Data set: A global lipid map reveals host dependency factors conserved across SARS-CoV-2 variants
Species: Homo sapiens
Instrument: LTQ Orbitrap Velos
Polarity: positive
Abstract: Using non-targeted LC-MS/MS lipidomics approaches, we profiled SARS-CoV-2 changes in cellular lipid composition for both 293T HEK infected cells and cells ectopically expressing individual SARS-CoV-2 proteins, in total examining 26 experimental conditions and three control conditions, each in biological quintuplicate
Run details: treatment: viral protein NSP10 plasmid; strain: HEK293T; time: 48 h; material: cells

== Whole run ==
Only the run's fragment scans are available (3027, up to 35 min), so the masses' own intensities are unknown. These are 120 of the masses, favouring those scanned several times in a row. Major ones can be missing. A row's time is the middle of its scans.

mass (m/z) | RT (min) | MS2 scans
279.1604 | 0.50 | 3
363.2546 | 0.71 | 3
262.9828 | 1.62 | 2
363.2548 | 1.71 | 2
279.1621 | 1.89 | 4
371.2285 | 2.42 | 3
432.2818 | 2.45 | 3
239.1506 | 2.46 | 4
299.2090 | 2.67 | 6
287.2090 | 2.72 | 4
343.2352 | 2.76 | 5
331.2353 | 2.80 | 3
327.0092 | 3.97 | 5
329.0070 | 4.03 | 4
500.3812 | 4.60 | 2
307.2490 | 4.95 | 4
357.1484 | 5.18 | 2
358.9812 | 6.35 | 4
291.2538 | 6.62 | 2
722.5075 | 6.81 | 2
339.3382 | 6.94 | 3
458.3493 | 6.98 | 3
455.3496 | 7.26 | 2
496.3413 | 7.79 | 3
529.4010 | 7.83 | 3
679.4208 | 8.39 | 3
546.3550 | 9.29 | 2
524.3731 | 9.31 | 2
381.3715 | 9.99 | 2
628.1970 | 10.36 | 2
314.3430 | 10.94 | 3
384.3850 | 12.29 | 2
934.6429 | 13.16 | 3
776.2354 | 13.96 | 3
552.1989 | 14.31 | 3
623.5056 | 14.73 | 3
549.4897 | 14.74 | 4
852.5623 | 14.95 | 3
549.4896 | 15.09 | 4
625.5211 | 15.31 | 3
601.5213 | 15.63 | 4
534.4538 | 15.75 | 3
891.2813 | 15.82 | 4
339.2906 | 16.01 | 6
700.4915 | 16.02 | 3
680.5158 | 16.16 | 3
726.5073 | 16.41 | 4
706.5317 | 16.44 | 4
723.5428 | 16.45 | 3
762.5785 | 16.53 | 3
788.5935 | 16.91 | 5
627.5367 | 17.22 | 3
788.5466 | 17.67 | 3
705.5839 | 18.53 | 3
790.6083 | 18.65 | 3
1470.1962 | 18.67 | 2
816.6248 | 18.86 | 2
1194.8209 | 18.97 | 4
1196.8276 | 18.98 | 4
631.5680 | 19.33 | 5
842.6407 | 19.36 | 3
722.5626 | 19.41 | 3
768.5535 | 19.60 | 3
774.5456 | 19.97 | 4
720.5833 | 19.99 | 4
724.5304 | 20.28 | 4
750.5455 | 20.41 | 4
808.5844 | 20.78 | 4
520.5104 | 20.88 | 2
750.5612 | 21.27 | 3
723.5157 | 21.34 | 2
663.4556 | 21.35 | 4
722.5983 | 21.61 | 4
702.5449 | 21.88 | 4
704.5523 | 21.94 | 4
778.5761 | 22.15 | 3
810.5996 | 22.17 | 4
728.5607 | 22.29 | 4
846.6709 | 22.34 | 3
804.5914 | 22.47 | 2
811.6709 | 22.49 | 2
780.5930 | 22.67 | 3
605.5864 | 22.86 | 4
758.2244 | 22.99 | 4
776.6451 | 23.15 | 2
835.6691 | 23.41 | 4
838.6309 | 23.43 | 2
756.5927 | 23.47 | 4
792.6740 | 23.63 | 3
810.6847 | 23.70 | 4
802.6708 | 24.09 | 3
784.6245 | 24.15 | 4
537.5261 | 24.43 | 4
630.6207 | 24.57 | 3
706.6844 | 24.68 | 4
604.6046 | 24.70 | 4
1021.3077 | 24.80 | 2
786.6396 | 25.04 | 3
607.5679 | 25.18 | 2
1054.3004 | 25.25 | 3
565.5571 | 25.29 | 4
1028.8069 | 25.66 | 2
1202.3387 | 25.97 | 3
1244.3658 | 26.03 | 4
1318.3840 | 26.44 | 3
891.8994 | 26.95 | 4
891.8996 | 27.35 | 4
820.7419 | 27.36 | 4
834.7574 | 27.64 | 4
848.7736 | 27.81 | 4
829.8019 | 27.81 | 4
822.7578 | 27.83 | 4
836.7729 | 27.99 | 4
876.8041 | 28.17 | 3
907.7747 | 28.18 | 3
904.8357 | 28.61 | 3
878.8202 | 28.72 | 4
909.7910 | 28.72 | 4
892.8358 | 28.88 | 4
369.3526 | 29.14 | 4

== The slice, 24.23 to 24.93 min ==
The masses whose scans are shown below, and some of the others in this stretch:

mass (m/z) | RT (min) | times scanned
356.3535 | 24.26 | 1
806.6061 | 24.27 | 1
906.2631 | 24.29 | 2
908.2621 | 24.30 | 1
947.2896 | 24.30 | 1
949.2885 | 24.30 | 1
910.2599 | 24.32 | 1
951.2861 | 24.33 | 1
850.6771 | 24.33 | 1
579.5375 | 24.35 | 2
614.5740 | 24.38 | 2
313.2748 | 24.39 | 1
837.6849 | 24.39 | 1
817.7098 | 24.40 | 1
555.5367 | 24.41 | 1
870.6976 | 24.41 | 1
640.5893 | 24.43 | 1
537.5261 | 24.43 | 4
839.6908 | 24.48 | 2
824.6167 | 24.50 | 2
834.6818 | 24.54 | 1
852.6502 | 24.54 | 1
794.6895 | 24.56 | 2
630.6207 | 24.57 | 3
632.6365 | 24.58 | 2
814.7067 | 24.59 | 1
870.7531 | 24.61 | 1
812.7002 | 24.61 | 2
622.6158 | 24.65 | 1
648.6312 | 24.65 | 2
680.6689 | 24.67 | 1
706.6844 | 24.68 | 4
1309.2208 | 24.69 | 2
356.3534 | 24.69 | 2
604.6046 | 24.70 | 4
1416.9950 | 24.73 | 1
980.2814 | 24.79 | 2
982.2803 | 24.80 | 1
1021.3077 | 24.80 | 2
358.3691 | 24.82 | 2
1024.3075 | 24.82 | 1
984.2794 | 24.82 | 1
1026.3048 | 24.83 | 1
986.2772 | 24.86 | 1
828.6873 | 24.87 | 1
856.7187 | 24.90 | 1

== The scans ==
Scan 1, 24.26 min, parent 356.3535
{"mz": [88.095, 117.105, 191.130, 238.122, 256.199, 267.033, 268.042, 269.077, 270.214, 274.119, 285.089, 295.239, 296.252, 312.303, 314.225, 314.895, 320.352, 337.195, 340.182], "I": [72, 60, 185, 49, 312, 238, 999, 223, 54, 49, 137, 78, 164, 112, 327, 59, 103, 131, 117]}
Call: Ion formula probably C22H46NO2+. Some main peaks are unassigned, so the spectrum may be mixed.

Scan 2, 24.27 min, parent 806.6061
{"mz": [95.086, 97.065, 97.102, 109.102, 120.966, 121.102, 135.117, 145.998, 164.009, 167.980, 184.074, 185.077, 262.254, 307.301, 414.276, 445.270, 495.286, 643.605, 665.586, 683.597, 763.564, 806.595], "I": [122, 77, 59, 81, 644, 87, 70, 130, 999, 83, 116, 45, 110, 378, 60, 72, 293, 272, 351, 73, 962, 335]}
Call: Ion formula probably C45H86NNaO7P+. (p = 0.65). Likely class: Glycerophospholipids.
Annotated peaks:
95.086 = C7H11+
97.065 = C6H9O+
97.102 = C7H13+
109.102 = C8H13+
121.102 = C9H13+
135.117 = C10H15+
145.998 = C2H6NNaO3P+
164.009 = C2H8NNaO4P+
262.254 = C18H32N+
307.301 = C21H39O+
414.276 = C20H42NNaO4P+
445.270 = C21H43NaO6P+
495.286 = C25H45NaO6P+
665.586 = C43H78NaO3+ loss of C2H8NO4P
683.597 = C43H80NaO4+ loss of C2H6NO3P
763.564 = C43H81NaO7P+ loss of C2H5N

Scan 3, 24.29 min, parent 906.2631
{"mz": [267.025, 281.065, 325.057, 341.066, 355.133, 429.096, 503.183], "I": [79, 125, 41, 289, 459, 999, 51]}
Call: Likely siloxane background ion. A better scan would help confirm this. (p = 0.93)

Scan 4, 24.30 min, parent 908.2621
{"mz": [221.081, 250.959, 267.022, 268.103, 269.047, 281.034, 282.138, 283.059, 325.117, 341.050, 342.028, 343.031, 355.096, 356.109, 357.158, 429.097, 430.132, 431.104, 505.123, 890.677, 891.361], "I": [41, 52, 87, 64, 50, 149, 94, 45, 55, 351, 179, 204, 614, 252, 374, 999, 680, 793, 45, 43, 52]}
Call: Likely siloxane background ion. A better scan would help confirm this. (p = 0.93)

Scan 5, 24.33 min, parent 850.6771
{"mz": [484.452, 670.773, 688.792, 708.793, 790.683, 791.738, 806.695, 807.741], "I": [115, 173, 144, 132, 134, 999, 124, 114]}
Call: Ion formula probably C48H93NNaO9+. Another ion of the same compound would help confirm this.

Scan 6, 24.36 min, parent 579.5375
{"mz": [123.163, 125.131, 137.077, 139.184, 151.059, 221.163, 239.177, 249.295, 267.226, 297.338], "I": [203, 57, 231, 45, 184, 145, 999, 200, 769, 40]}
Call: Composition C37H71O4+; not identified further. A better scan would help confirm this.

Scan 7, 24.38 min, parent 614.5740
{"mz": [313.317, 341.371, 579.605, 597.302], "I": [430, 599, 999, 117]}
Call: Ion formula probably C37H76NO5+. Some main peaks are unassigned, so the spectrum may be mixed.

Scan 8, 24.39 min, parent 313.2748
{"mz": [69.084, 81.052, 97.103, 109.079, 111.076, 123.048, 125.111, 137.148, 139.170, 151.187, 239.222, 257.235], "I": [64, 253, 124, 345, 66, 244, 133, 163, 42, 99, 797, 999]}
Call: Ion formula probably C19H37O3+. A better scan would help confirm this. Some main peaks are unassigned, so the spectrum may be mixed.

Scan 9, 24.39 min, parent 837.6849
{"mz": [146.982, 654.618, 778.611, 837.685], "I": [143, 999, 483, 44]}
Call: Probably SM 42:1;O2, C47H95N2O6P, as [M+Na]+. (p = 0.83).
Annotated peaks:
146.982 = C2H5NaO4P+
778.611 = C44H86NNaO6P+ loss of C3H9N
837.685 = C47H95N2NaO6P+ precursor

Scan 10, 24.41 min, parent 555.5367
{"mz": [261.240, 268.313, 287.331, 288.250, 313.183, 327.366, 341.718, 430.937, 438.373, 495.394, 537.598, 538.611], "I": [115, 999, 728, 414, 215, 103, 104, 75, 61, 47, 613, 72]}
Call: Ion formula probably C35H71O4+. Another ion of the same compound would help confirm this. Some main peaks are unassigned, so the spectrum may be mixed.

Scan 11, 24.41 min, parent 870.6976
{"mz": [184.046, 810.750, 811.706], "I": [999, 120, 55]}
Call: Ion formula probably C50H97NO8P+.

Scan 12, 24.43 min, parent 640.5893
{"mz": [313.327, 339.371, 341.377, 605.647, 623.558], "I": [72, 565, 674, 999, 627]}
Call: Composition C39H78NO5+; not identified further. A better scan would help confirm this. Some main peaks are unassigned, so the spectrum may be mixed.

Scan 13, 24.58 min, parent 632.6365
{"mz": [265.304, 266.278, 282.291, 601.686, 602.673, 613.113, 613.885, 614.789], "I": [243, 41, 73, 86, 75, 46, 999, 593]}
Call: Composition C42H82NO2+; not identified further. A better scan would help confirm this. Some main peaks are unassigned, so the spectrum may be mixed.

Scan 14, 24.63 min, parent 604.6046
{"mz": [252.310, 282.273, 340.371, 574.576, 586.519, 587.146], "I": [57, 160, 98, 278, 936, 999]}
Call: Composition C40H78NO2+; not identified further. A better scan would help confirm this. Some main peaks are unassigned, so the spectrum may be mixed.

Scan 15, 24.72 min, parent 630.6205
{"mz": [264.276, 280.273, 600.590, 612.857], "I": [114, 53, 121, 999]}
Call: Composition C42H80NO2+; not identified further. A better scan would help confirm this. Some main peaks are unassigned, so the spectrum may be mixed.

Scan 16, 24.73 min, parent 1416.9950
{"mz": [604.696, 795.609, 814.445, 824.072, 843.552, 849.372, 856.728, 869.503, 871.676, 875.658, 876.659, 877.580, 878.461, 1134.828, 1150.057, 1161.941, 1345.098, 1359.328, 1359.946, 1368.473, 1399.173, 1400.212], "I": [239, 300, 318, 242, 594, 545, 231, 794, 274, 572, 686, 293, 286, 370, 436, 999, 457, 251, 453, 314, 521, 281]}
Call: Tentatively the lipid CL 68:5 (C77H140O17P2, [M+NH4]+).

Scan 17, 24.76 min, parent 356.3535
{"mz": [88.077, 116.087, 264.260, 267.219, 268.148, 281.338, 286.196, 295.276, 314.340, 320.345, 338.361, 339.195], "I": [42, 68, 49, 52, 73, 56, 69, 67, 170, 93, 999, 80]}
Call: Composition C22H46NO2+; not identified further. Some main peaks are unassigned, so the spectrum may be mixed.

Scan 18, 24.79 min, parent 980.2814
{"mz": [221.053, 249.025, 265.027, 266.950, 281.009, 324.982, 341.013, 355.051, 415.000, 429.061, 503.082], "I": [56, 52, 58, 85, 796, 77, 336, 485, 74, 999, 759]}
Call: Likely siloxane background ion. A better scan would help confirm this. (p = 0.93)

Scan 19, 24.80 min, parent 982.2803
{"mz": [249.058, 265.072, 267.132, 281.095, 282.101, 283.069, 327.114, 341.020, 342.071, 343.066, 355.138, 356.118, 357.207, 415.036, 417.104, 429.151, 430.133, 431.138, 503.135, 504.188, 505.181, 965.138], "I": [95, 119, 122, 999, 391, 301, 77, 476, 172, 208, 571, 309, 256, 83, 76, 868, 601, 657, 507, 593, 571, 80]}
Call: Likely siloxane background ion. A better scan would help confirm this. (p = 0.93)

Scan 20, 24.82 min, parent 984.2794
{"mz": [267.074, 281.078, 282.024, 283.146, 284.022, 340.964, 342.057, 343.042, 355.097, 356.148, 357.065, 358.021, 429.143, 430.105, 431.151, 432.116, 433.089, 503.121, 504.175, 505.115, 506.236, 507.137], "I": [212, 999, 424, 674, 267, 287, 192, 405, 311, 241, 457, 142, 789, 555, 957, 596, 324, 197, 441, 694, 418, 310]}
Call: Likely siloxane background ion. A better scan would help confirm this. (p = 0.93)

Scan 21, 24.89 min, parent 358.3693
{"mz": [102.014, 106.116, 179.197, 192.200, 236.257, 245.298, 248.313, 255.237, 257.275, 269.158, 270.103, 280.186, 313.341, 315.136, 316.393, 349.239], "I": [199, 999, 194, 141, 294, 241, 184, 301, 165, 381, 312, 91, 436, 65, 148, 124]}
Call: Ion formula probably C22H48NO2+.

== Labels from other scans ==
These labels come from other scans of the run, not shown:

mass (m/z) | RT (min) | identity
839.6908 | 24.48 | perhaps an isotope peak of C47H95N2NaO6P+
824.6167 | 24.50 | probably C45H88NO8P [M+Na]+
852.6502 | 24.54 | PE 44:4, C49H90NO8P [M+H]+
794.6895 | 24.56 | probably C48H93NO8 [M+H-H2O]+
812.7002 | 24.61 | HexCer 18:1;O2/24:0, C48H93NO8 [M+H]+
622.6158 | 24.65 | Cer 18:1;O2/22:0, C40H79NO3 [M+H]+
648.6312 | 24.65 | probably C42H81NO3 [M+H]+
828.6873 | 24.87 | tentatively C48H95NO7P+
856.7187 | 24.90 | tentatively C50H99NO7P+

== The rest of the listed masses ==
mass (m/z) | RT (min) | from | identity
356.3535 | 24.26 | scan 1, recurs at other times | tentatively C22H46NO2+ (the spectrum may be mixed) (perhaps background, or a peak's tail)
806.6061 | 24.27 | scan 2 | tentatively C45H86NNaO7P+
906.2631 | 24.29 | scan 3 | probably a siloxane background ion
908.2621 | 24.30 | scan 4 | probably a siloxane background ion
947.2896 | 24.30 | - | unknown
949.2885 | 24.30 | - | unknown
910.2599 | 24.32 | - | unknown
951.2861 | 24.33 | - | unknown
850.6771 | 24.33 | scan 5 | tentatively C48H93NNaO9+
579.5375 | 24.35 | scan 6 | probably C37H71O4+
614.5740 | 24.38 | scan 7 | tentatively C37H76NO5+ (the spectrum may be mixed)
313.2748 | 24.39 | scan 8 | tentatively C19H37O3+ (the spectrum may be mixed)
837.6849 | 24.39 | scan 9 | likely SM 42:1;O2, C47H95N2O6P [M+Na]+
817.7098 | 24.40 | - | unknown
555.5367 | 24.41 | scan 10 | tentatively C35H71O4+ (the spectrum may be mixed)
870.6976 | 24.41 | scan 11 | tentatively C50H97NO8P+
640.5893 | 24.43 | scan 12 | probably C39H78NO5+ (the spectrum may be mixed)
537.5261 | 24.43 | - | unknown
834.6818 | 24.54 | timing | probably [M+Na]+ of the molecule that gives 812.7002 (HexCer 18:1;O2/24:0)
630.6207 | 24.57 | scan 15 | probably C42H80NO2+ (the spectrum may be mixed)
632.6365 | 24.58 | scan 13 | probably C42H82NO2+ (the spectrum may be mixed)
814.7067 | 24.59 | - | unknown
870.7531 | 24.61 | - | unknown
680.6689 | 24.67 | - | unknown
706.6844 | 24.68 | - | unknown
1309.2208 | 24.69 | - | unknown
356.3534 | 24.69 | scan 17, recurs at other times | probably C22H46NO2+ (the spectrum may be mixed) (perhaps background, or a peak's tail)
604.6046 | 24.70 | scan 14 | probably C40H78NO2+ (the spectrum may be mixed)
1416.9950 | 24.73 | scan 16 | tentatively CL 68:5, C77H140O17P2 [M+NH4]+
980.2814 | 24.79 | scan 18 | probably a siloxane background ion
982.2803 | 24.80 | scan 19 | probably a siloxane background ion
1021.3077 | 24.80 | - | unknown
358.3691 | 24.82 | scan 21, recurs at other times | tentatively C22H48NO2+ (perhaps background, or a peak's tail)
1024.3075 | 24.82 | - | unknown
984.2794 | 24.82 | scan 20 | probably a siloxane background ion
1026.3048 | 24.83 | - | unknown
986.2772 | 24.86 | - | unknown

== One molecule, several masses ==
- At 24.61 min, 2 masses probably come from one molecule, HexCer 18:1;O2/24:0 (C48H93NO8): 812.7002 [M+H]+ and 834.6818 [M+Na]+.